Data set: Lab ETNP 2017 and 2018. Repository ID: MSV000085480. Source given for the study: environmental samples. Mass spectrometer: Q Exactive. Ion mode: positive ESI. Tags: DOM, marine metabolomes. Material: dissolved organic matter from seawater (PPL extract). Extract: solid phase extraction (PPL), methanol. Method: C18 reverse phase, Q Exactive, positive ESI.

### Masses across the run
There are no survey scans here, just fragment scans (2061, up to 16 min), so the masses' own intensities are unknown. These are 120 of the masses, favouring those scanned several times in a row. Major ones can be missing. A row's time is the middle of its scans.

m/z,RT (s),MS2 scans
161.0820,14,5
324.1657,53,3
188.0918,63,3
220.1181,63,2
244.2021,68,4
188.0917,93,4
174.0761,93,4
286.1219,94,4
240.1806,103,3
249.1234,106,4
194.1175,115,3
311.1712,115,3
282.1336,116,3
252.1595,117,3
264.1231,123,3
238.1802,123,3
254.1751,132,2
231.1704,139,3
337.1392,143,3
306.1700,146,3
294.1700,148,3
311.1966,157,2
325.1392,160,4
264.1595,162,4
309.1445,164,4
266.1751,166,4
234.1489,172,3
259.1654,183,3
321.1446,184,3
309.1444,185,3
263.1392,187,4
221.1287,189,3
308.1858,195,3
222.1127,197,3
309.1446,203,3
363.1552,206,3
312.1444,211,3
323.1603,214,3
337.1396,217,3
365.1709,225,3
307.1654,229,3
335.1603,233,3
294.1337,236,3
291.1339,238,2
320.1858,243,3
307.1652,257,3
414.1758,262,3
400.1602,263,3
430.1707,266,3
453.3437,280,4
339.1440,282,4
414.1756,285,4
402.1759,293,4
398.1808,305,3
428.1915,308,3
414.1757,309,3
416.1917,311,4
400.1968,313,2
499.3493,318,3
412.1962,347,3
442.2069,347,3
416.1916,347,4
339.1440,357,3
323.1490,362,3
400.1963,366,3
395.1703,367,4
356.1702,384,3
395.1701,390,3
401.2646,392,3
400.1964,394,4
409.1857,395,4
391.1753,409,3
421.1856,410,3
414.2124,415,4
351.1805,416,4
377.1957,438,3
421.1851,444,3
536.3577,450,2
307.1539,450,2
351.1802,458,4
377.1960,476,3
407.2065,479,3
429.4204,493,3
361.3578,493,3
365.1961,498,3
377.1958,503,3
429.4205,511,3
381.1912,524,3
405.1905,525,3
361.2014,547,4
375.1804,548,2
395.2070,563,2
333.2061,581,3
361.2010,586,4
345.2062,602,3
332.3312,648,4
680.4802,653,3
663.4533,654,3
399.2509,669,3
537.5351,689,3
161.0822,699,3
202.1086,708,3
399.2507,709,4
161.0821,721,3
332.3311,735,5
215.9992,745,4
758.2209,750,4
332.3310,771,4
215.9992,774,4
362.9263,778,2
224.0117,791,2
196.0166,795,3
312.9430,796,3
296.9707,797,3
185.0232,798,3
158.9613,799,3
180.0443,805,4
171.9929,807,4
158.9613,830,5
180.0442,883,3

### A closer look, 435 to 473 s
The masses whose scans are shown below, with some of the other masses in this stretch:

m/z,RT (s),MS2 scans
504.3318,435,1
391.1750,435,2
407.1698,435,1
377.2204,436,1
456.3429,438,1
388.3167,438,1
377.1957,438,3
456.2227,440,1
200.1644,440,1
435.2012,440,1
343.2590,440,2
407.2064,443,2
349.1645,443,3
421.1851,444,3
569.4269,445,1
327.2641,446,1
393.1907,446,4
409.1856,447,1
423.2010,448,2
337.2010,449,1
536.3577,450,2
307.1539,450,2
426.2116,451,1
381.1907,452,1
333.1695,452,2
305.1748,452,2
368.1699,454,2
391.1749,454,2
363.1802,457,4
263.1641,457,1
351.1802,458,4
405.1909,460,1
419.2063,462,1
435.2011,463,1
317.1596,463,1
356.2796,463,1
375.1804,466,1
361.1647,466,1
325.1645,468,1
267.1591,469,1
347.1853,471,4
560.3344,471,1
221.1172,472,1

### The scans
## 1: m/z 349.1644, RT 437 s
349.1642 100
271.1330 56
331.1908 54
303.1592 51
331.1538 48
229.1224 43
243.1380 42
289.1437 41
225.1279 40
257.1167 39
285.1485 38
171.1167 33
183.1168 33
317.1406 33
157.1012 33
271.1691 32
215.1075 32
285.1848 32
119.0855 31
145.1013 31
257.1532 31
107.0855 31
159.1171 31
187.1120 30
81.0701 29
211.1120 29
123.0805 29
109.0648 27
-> The ion is C19H25O6+.
Peaks:
- 349.1642 C19H25O6+ precursor
- 331.1538 C19H23O5+ loss of H2O
- 303.1592 C18H23O4+ loss of CH2O2
- 289.1437 C17H21O4+ loss of C2H4O2
- 285.1485 C18H21O3+ loss of CH2O2 + H2O
- 271.1691 C18H23O2+ loss of CH2O4
- 271.1330 C17H19O3+ loss of C2H6O3
- 257.1532 C17H21O2+ loss of C2H4O4
- 257.1167 C16H17O3+ loss of C3H8O3
- 243.1380 C16H19O2+
- 229.1224 C15H17O2+
- 225.1279 C16H17O+
- 215.1075 C14H15O2+
- 211.1120 C15H15O+
- 187.1120 C13H15O+
- 183.1168 C14H15+
- 171.1167 C13H15+
- 159.1171 C12H15+
- 157.1012 C12H13+
- 145.1013 C11H13+
- 123.0805 C8H11O+
- 119.0855 C9H11+
- 109.0648 C7H9O+
- 107.0855 C8H11+
- 81.0701 C6H9+

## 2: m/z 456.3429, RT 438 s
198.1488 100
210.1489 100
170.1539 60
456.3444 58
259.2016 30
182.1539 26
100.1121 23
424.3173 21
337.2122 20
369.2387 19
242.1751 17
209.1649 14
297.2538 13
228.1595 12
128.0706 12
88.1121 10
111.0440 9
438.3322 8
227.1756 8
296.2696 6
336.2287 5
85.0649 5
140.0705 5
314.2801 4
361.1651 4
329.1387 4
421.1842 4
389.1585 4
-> Ion C24H46N3O5+, likely [M+H]+ of C24H45N3O5; structure open.
Peaks:
- 456.3444 C24H46N3O5+ precursor
- 438.3322 C24H44N3O4+ loss of H2O
- 424.3173 C23H42N3O4+ loss of CH4O
- 369.2387 C19H33N2O5+ loss of C5H13N
- 314.2801 C17H36N3O2+
- 297.2538 C17H33N2O2+
- 296.2696 C17H34N3O+
- 259.2016 C13H27N2O3+
- 242.1751 C13H24NO3+
- 228.1595 C12H22NO3+
- 227.1756 C12H23N2O2+
- 210.1489 C12H20NO2+
- 209.1649 C12H21N2O+
- 198.1488 C11H20NO2+
- 182.1539 C11H20NO+
- 170.1539 C10H20NO+
- 140.0705 C7H10NO2+
- 128.0706 C6H10NO2+
- 111.0440 C6H7O2+
- 100.1121 C6H14N+
- 88.1121 C5H14N+
- 85.0649 C5H9O+

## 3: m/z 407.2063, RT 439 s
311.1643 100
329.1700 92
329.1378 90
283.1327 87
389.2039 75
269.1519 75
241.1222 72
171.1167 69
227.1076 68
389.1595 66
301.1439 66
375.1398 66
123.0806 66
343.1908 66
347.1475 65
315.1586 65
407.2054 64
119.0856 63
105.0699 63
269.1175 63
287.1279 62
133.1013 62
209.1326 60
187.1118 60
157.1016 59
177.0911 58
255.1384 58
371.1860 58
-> Ion C22H31O7+, likely [M+H]+ of C22H30O7; structure open.
Peaks:
- 407.2054 C22H31O7+ precursor
- 371.1860 C22H27O5+ loss of 2 H2O
- 343.1908 C21H27O4+ loss of CH2O2 + H2O
- 329.1378 C19H21O5+
- 315.1586 C19H23O4+ loss of C3H8O3
- 311.1643 C20H23O3+
- 301.1439 C18H21O4+
- 287.1279 C17H19O4+
- 255.1384 C17H19O2+
- 241.1222 C16H17O2+
- 227.1076 C15H15O2+
- 209.1326 C16H17+
- 187.1118 C13H15O+
- 177.0911 C11H13O2+
- 171.1167 C13H15+
- 157.1016 C12H13+
- 133.1013 C10H13+
- 123.0806 C8H11O+
- 119.0856 C9H11+
- 105.0699 C8H9+

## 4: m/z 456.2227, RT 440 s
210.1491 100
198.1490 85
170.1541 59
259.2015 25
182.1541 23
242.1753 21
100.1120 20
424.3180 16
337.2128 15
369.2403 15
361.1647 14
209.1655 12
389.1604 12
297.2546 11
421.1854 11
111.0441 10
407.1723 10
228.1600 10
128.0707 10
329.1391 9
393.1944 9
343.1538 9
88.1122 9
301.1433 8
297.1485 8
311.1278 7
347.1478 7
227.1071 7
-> The ion is C22H34NO9+.
Peaks:
- 421.1854 C22H29O8+ loss of H2O + NH3
- 389.1604 C21H25O7+
- 361.1647 C20H25O6+
- 343.1538 C20H23O5+
- 329.1391 C19H21O5+
- 311.1278 C19H19O4+
- 297.1485 C19H21O3+
- 242.1753 C13H24NO3+
- 228.1600 C12H22NO3+
- 227.1071 C15H15O2+
- 210.1491 C12H20NO2+
- 198.1490 C11H20NO2+
- 182.1541 C11H20NO+
- 170.1541 C10H20NO+
- 111.0441 C6H7O2+

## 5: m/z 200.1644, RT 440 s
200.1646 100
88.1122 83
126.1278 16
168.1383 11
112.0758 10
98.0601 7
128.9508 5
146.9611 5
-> The ion is C11H22NO2+.
Peaks:
- 200.1646 C11H22NO2+ precursor
- 168.1383 C10H18NO+ loss of CH4O
- 126.1278 C8H16N+ loss of C3H6O2
- 112.0758 C6H10NO+ loss of C5H12O
- 98.0601 C5H8NO+
- 88.1122 C5H14N+

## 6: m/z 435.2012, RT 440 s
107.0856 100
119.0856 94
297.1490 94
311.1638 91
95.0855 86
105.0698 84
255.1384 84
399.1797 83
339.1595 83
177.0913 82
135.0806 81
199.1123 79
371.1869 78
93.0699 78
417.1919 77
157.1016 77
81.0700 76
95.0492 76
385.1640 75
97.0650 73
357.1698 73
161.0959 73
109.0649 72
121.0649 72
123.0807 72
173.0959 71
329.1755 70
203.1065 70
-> Ion C23H31O8+, likely [M+H]+ of C23H30O8; structure open.
Peaks:
- 417.1919 C23H29O7+ loss of H2O
- 399.1797 C23H27O6+ loss of 2 H2O
- 385.1640 C22H25O6+
- 357.1698 C21H25O5+ loss of C2H6O3
- 339.1595 C21H23O4+
- 329.1755 C20H25O4+
- 311.1638 C20H23O3+
- 297.1490 C19H21O3+
- 255.1384 C17H19O2+
- 203.1065 C13H15O2+
- 199.1123 C14H15O+
- 177.0913 C11H13O2+
- 173.0959 C12H13O+
- 161.0959 C11H13O+
- 157.1016 C12H13+
- 135.0806 C9H11O+
- 123.0807 C8H11O+
- 121.0649 C8H9O+
- 119.0856 C9H11+
- 109.0649 C7H9O+
- 107.0856 C8H11+
- 105.0698 C8H9+
- 97.0650 C6H9O+
- 95.0855 C7H11+
- 95.0492 C6H7O+
- 93.0699 C7H9+
- 81.0700 C6H9+

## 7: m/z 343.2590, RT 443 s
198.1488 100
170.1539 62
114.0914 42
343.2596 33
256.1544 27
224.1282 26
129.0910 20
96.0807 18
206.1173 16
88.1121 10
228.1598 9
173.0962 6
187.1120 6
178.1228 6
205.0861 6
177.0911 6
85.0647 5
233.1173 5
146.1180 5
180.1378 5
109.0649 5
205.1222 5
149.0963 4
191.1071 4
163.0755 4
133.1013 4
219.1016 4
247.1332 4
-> Ion C18H35N2O4+, likely [M+H]+ of C18H34N2O4; structure open.
Peaks:
- 343.2596 C18H35N2O4+ precursor
- 256.1544 C13H22NO4+ loss of C5H13N
- 228.1598 C12H22NO3+
- 198.1488 C11H20NO2+
- 187.1120 C13H15O+
- 180.1378 C11H18NO+
- 178.1228 C11H16NO+
- 177.0911 C11H13O2+
- 173.0962 C12H13O+
- 170.1539 C10H20NO+
- 163.0755 C10H11O2+
- 149.0963 C10H13O+
- 146.1180 C7H16NO2+
- 133.1013 C10H13+
- 129.0910 C7H13O2+
- 114.0914 C6H12NO+
- 109.0649 C7H9O+
- 96.0807 C6H10N+
- 88.1121 C5H14N+
- 85.0647 C5H9O+
Candidates for C18H34N2O4 [M+H]+, with the chance of each:
- CCCCCNC(=O)CCCCC(=O)NCCCCCC(=O)OC (in silico): 0.18
- not listed: 0.82

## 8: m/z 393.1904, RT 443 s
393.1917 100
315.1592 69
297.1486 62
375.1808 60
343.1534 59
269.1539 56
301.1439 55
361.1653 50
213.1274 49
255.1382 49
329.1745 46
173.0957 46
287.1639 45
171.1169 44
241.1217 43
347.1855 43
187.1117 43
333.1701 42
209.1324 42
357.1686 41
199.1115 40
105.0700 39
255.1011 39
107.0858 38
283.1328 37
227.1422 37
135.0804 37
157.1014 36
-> Ion C21H29O7+, likely [M+H]+ of C21H28O7; structure open.
Peaks:
- 393.1917 C21H29O7+ precursor
- 375.1808 C21H27O6+ loss of H2O
- 361.1653 C20H25O6+ loss of CH4O
- 347.1855 C20H27O5+ loss of CH2O2
- 343.1534 C20H23O5+
- 333.1701 C19H25O5+ loss of C2H4O2
- 329.1745 C20H25O4+ loss of CH2O2 + H2O
- 315.1592 C19H23O4+ loss of C2H6O3
- 301.1439 C18H21O4+ loss of C3H8O3
- 297.1486 C19H21O3+
- 287.1639 C18H23O3+
- 283.1328 C18H19O3+
- 269.1539 C18H21O2+
- 255.1382 C17H19O2+
- 241.1217 C16H17O2+
- 227.1422 C16H19O+
- 213.1274 C15H17O+
- 209.1324 C16H17+
- 199.1115 C14H15O+
- 187.1117 C13H15O+
- 173.0957 C12H13O+
- 171.1169 C13H15+
- 157.1014 C12H13+
- 135.0804 C9H11O+
- 107.0858 C8H11+
- 105.0700 C8H9+

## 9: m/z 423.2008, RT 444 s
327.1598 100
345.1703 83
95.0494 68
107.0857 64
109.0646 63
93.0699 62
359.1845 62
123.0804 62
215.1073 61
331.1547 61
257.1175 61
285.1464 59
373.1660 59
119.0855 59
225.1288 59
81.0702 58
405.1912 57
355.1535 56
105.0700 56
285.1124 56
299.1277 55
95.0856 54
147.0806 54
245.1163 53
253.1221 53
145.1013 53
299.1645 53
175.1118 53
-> Best ion formula, uncertain: C22H31O8+.
Peaks:
- 405.1912 C22H29O7+ loss of H2O
- 373.1660 C21H25O6+
- 359.1845 C21H27O5+ loss of CH2O2 + H2O
- 355.1535 C21H23O5+
- 345.1703 C20H25O5+ loss of C2H6O3
- 331.1547 C19H23O5+ loss of C3H8O3
- 327.1598 C20H23O4+
- 299.1645 C19H23O3+
- 257.1175 C16H17O3+
- 245.1163 C15H17O3+
- 215.1073 C14H15O2+
- 175.1118 C12H15O+
- 147.0806 C10H11O+
- 145.1013 C11H13+
- 123.0804 C8H11O+
- 119.0855 C9H11+
- 109.0646 C7H9O+
- 107.0857 C8H11+
- 105.0700 C8H9+
- 95.0856 C7H11+
- 95.0494 C6H7O+
- 93.0699 C7H9+
- 81.0702 C6H9+

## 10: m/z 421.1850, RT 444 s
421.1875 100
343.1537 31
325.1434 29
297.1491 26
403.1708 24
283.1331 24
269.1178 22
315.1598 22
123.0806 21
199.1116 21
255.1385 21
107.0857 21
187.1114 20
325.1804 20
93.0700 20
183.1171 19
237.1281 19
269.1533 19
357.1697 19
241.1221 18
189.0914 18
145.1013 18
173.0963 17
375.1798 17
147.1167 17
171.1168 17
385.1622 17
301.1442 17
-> Ion C22H29O8+, likely [M+H]+ of C22H28O8; structure open.
Peaks:
- 421.1875 C22H29O8+ precursor
- 375.1798 C21H27O6+ loss of CH2O2
- 357.1697 C21H25O5+ loss of CH2O2 + H2O
- 343.1537 C20H23O5+ loss of C2H6O3
- 325.1804 C21H25O3+ loss of CH4O5
- 325.1434 C20H21O4+
- 315.1598 C19H23O4+
- 301.1442 C18H21O4+
- 297.1491 C19H21O3+
- 283.1331 C18H19O3+
- 269.1533 C18H21O2+
- 269.1178 C17H17O3+
- 255.1385 C17H19O2+
- 241.1221 C16H17O2+
- 237.1281 C17H17O+
- 199.1116 C14H15O+
- 189.0914 C12H13O2+
- 187.1114 C13H15O+
- 183.1171 C14H15+
- 173.0963 C12H13O+
- 171.1168 C13H15+
- 147.1167 C11H15+
- 145.1013 C11H13+
- 123.0806 C8H11O+
- 107.0857 C8H11+
- 93.0700 C7H9+

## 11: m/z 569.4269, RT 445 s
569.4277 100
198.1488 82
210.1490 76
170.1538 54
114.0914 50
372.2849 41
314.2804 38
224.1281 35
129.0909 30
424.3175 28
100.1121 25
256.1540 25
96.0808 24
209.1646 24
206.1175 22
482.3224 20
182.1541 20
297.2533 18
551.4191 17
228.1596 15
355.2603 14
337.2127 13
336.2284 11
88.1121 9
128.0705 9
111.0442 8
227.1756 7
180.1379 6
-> Ion C30H57N4O6+, likely [M+H]+ of C30H56N4O6; structure open. Likely class: Fatty Acyls.
Peaks:
- 569.4277 C30H57N4O6+ precursor
- 482.3224 C25H44N3O6+ loss of C5H13N
- 424.3175 C23H42N3O4+
- 372.2849 C19H38N3O4+
- 355.2603 C19H35N2O4+
- 337.2127 C18H29N2O4+
- 336.2284 C18H30N3O3+
- 314.2804 C17H36N3O2+
- 297.2533 C17H33N2O2+
- 256.1540 C13H22NO4+
- 228.1596 C12H22NO3+
- 227.1756 C12H23N2O2+
- 224.1281 C12H18NO3+
- 210.1490 C12H20NO2+
- 209.1646 C12H21N2O+
- 206.1175 C12H16NO2+
- 198.1488 C11H20NO2+
- 182.1541 C11H20NO+
- 180.1379 C11H18NO+
- 170.1538 C10H20NO+
- 129.0909 C7H13O2+
- 128.0705 C6H10NO2+
- 114.0914 C6H12NO+
- 111.0442 C6H7O2+
- 100.1121 C6H14N+
- 96.0808 C6H10N+
- 88.1121 C5H14N+

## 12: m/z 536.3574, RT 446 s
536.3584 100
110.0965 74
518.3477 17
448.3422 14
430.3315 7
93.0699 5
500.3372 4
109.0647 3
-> The ion is C30H50NO7+.
Peaks:
- 536.3584 C30H50NO7+ precursor
- 518.3477 C30H48NO6+ loss of H2O
- 500.3372 C30H46NO5+ loss of 2 H2O
- 448.3422 C27H46NO4+ loss of C3H4O3
- 430.3315 C27H44NO3+
- 110.0965 C7H12N+
- 109.0647 C7H9O+
- 93.0699 C7H9+

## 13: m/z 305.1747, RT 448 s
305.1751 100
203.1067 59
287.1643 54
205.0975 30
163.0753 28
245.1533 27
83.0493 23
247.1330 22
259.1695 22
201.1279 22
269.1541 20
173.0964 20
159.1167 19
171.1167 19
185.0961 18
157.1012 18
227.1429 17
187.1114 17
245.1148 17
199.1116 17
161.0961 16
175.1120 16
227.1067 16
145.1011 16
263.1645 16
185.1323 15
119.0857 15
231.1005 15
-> The ion is C18H25O4+.
Peaks:
- 305.1751 C18H25O4+ precursor
- 287.1643 C18H23O3+ loss of H2O
- 269.1541 C18H21O2+ loss of 2 H2O
- 263.1645 C16H23O3+ loss of C2H2O
- 259.1695 C17H23O2+ loss of CH2O2
- 247.1330 C15H19O3+ loss of C3H6O
- 245.1533 C16H21O2+ loss of C2H4O2
- 227.1429 C16H19O+ loss of C2H6O3
- 227.1067 C15H15O2+
- 203.1067 C13H15O2+
- 201.1279 C14H17O+
- 199.1116 C14H15O+
- 187.1114 C13H15O+
- 185.1323 C14H17+
- 185.0961 C13H13O+
- 175.1120 C12H15O+
- 173.0964 C12H13O+
- 171.1167 C13H15+
- 163.0753 C10H11O2+
- 161.0961 C11H13O+
- 159.1167 C12H15+
- 157.1012 C12H13+
- 145.1011 C11H13+
- 119.0857 C9H11+
- 83.0493 C5H7O+

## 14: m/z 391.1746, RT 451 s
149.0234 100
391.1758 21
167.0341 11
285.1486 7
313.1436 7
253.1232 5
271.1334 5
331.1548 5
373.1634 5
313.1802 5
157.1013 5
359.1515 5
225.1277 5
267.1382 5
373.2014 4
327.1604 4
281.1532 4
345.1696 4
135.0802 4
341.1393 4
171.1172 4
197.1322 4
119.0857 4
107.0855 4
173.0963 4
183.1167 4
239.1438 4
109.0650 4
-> The ion is C21H27O7+.
Peaks:
- 391.1758 C21H27O7+ precursor
- 345.1696 C20H25O5+ loss of CH2O2
- 341.1393 C20H21O5+
- 331.1548 C19H23O5+ loss of C2H4O2
- 313.1802 C20H25O3+ loss of CH2O4
- 313.1436 C19H21O4+ loss of C2H6O3
- 285.1486 C18H21O3+
- 281.1532 C19H21O2+
- 271.1334 C17H19O3+
- 267.1382 C18H19O2+
- 253.1232 C17H17O2+
- 225.1277 C16H17O+
- 197.1322 C15H17+
- 171.1172 C13H15+
- 167.0341 C8H7O4+
- 157.1013 C12H13+
- 149.0234 C8H5O3+
- 135.0802 C9H11O+

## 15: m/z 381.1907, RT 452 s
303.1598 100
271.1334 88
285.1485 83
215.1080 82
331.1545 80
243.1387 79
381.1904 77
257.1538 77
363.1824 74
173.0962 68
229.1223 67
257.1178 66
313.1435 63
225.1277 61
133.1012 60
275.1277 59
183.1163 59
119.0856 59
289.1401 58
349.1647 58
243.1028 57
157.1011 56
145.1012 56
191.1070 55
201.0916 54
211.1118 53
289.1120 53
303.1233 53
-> Ion C20H29O7+, likely [M+H]+ of C20H28O7; structure open.
Peaks:
- 381.1904 C20H29O7+ precursor
- 349.1647 C19H25O6+ loss of CH4O
- 331.1545 C19H23O5+
- 313.1435 C19H21O4+
- 303.1598 C18H23O4+ loss of C2H6O3
- 303.1233 C17H19O5+
- 285.1485 C18H21O3+
- 275.1277 C16H19O4+
- 271.1334 C17H19O3+
- 257.1538 C17H21O2+
- 243.1387 C16H19O2+
- 229.1223 C15H17O2+
- 201.0916 C13H13O2+
- 191.1070 C12H15O2+
- 183.1163 C14H15+
- 173.0962 C12H13O+
- 157.1011 C12H13+
- 145.1012 C11H13+
- 133.1012 C10H13+
- 119.0856 C9H11+

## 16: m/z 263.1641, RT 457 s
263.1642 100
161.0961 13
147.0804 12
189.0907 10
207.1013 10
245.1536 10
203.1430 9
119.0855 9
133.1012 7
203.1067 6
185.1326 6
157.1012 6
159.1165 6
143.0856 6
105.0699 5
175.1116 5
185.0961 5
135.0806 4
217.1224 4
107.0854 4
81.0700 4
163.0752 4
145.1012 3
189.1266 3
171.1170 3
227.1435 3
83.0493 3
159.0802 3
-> Level 3: related to the [M+H]+ ion of Damsin, C=C1C(=O)OC2C1CCC(C)C1CCC(=O)C12C, with +CH2 (+14.0157 Da). So [M+H]+ of C16H22O3. The link is tentative.
Peaks:
- 263.1642 C16H23O3+ precursor
- 245.1536 C16H21O2+ loss of H2O
- 227.1435 C16H19O+ loss of 2 H2O
- 203.1430 C14H19O+ loss of C2H4O2
- 203.1067 C13H15O2+ loss of C3H8O
- 189.1266 C13H17O+ loss of C3H6O2
- 189.0907 C12H13O2+ loss of C4H10O
- 185.1326 C14H17+ loss of C2H6O3
- 185.0961 C13H13O+
- 175.1116 C12H15O+ loss of C4H8O2
- 171.1170 C13H15+ loss of C3H8O3
- 161.0961 C11H13O+
- 159.1165 C12H15+
- 157.1012 C12H13+
- 147.0804 C10H11O+
- 145.1012 C11H13+
- 143.0856 C11H11+
- 135.0806 C9H11O+
- 133.1012 C10H13+
- 119.0855 C9H11+
- 107.0854 C8H11+
- 105.0699 C8H9+
- 81.0700 C6H9+

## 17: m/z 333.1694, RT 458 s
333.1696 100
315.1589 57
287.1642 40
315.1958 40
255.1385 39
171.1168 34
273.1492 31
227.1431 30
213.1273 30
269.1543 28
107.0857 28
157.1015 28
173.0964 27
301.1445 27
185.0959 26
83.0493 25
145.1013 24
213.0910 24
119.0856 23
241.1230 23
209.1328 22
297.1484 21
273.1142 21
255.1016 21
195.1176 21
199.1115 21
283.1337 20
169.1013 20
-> The ion is C19H25O5+.
Peaks:
- 333.1696 C19H25O5+ precursor
- 315.1589 C19H23O4+ loss of H2O
- 301.1445 C18H21O4+ loss of CH4O
- 297.1484 C19H21O3+ loss of 2 H2O
- 287.1642 C18H23O3+ loss of CH2O2
- 283.1337 C18H19O3+
- 273.1492 C17H21O3+ loss of C2H4O2
- 269.1543 C18H21O2+ loss of CH2O2 + H2O
- 255.1385 C17H19O2+ loss of C2H6O3
- 255.1016 C16H15O3+
- 241.1230 C16H17O2+ loss of C3H8O3
- 227.1431 C16H19O+
- 213.1273 C15H17O+
- 213.0910 C14H13O2+
- 209.1328 C16H17+
- 199.1115 C14H15O+
- 195.1176 C15H15+
- 185.0959 C13H13O+
- 173.0964 C12H13O+
- 171.1168 C13H15+
- 169.1013 C13H13+
- 157.1015 C12H13+
- 145.1013 C11H13+
- 119.0856 C9H11+
- 107.0857 C8H11+
- 83.0493 C5H7O+

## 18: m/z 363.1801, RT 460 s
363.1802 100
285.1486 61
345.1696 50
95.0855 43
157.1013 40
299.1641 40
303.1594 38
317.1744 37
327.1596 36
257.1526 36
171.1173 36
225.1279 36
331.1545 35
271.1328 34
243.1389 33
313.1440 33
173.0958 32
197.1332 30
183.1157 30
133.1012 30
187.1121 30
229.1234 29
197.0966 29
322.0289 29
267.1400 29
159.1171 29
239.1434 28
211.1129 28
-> Ion C20H27O6+, likely [M+H]+ of C20H26O6; structure open.
Peaks:
- 363.1802 C20H27O6+ precursor
- 345.1696 C20H25O5+ loss of H2O
- 331.1545 C19H23O5+ loss of CH4O
- 327.1596 C20H23O4+ loss of 2 H2O
- 317.1744 C19H25O4+ loss of CH2O2
- 313.1440 C19H21O4+
- 303.1594 C18H23O4+ loss of C2H4O2
- 299.1641 C19H23O3+ loss of CH2O2 + H2O
- 285.1486 C18H21O3+ loss of C2H6O3
- 271.1328 C17H19O3+ loss of C3H8O3
- 243.1389 C16H19O2+
- 239.1434 C17H19O+
- 229.1234 C15H17O2+
- 225.1279 C16H17O+
- 197.1332 C15H17+
- 197.0966 C14H13O+
- 187.1121 C13H15O+
- 173.0958 C12H13O+
- 171.1173 C13H15+
- 159.1171 C12H15+
- 157.1013 C12H13+
- 133.1012 C10H13+
- 95.0855 C7H11+

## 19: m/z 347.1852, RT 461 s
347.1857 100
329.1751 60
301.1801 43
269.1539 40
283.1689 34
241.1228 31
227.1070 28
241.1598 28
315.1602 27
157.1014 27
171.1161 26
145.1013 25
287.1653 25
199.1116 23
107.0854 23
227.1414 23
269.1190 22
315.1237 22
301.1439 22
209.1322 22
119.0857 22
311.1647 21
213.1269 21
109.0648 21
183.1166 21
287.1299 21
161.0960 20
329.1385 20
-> The ion is C20H27O5+.
Peaks:
- 347.1857 C20H27O5+ precursor
- 329.1751 C20H25O4+ loss of H2O
- 315.1602 C19H23O4+ loss of CH4O
- 311.1647 C20H23O3+ loss of 2 H2O
- 301.1801 C19H25O3+ loss of CH2O2
- 301.1439 C18H21O4+ loss of C2H6O
- 283.1689 C19H23O2+ loss of CH2O2 + H2O
- 269.1539 C18H21O2+ loss of C2H6O3
- 241.1598 C17H21O+
- 241.1228 C16H17O2+
- 227.1070 C15H15O2+
- 213.1269 C15H17O+
- 209.1322 C16H17+
- 199.1116 C14H15O+
- 183.1166 C14H15+
- 171.1161 C13H15+
- 161.0960 C11H13O+
- 157.1014 C12H13+
- 145.1013 C11H13+
- 119.0857 C9H11+
- 109.0648 C7H9O+
- 107.0854 C8H11+

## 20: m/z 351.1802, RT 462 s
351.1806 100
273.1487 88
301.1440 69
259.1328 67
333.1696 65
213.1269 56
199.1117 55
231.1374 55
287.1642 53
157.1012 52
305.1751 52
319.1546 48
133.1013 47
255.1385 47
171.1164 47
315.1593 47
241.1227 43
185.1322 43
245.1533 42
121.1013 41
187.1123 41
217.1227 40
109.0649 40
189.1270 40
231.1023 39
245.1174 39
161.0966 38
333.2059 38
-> Ion C19H27O6+, likely [M+H]+ of C19H26O6; structure open.
Peaks:
- 351.1806 C19H27O6+ precursor
- 333.1696 C19H25O5+ loss of H2O
- 319.1546 C18H23O5+ loss of CH4O
- 315.1593 C19H23O4+ loss of 2 H2O
- 305.1751 C18H25O4+ loss of CH2O2
- 301.1440 C18H21O4+
- 287.1642 C18H23O3+ loss of CH2O2 + H2O
- 273.1487 C17H21O3+ loss of C2H6O3
- 259.1328 C16H19O3+ loss of C3H8O3
- 255.1385 C17H19O2+
- 245.1533 C16H21O2+
- 245.1174 C15H17O3+
- 241.1227 C16H17O2+
- 231.1374 C15H19O2+
- 231.1023 C14H15O3+
- 217.1227 C14H17O2+
- 213.1269 C15H17O+
- 199.1117 C14H15O+
- 189.1270 C13H17O+
- 187.1123 C13H15O+
- 185.1322 C14H17+
- 171.1164 C13H15+
- 161.0966 C11H13O+
- 157.1012 C12H13+
- 133.1013 C10H13+
- 121.1013 C9H13+
- 109.0649 C7H9O+

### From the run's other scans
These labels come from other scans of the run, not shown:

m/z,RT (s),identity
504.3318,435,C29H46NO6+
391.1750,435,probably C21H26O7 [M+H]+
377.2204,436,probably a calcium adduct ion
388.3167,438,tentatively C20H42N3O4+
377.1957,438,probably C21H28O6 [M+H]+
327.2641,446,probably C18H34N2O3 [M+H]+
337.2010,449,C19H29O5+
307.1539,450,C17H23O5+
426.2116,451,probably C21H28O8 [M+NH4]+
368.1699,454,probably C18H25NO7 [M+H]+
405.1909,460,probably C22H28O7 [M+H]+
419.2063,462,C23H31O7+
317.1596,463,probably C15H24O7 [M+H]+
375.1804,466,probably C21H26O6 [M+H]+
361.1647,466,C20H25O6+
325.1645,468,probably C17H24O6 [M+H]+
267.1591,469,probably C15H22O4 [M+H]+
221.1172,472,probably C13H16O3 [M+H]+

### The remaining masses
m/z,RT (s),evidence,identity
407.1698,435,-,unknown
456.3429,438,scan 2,probably C24H45N3O5 [M+H]+
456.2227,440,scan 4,C22H34NO9+
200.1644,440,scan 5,C11H22NO2+
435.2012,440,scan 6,probably C23H30O8 [M+H]+
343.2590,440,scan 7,probably C18H34N2O4 [M+H]+
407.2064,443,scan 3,probably C22H30O7 [M+H]+
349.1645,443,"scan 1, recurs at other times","C19H25O6+ (perhaps background, or a peak's tail)"
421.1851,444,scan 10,probably C22H28O8 [M+H]+
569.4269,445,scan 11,probably C30H56N4O6 [M+H]+
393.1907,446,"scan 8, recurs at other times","probably C21H28O7 [M+H]+ (perhaps background, or a peak's tail)"
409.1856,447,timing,probably [M+H]+ of the molecule that gives 426.2116 (C21H28O8)
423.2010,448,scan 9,tentatively C22H31O8+
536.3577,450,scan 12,C30H50NO7+
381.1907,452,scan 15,probably C20H28O7 [M+H]+
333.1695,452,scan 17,C19H25O5+
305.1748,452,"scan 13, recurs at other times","C18H25O4+ (perhaps background, or a peak's tail)"
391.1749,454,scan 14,C21H27O7+
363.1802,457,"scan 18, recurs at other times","probably C20H26O6 [M+H]+ (perhaps background, or a peak's tail)"
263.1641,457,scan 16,probably C16H22O3 [M+H]+
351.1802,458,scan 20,probably C19H26O6 [M+H]+
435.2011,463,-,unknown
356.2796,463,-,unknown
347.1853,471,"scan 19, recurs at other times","C20H27O5+ (perhaps background, or a peak's tail)"
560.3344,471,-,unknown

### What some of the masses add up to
- At 451 s, 2 masses probably come from one molecule, C21H28O8: 426.2116 [M+NH4]+ and 409.1856 [M+H]+.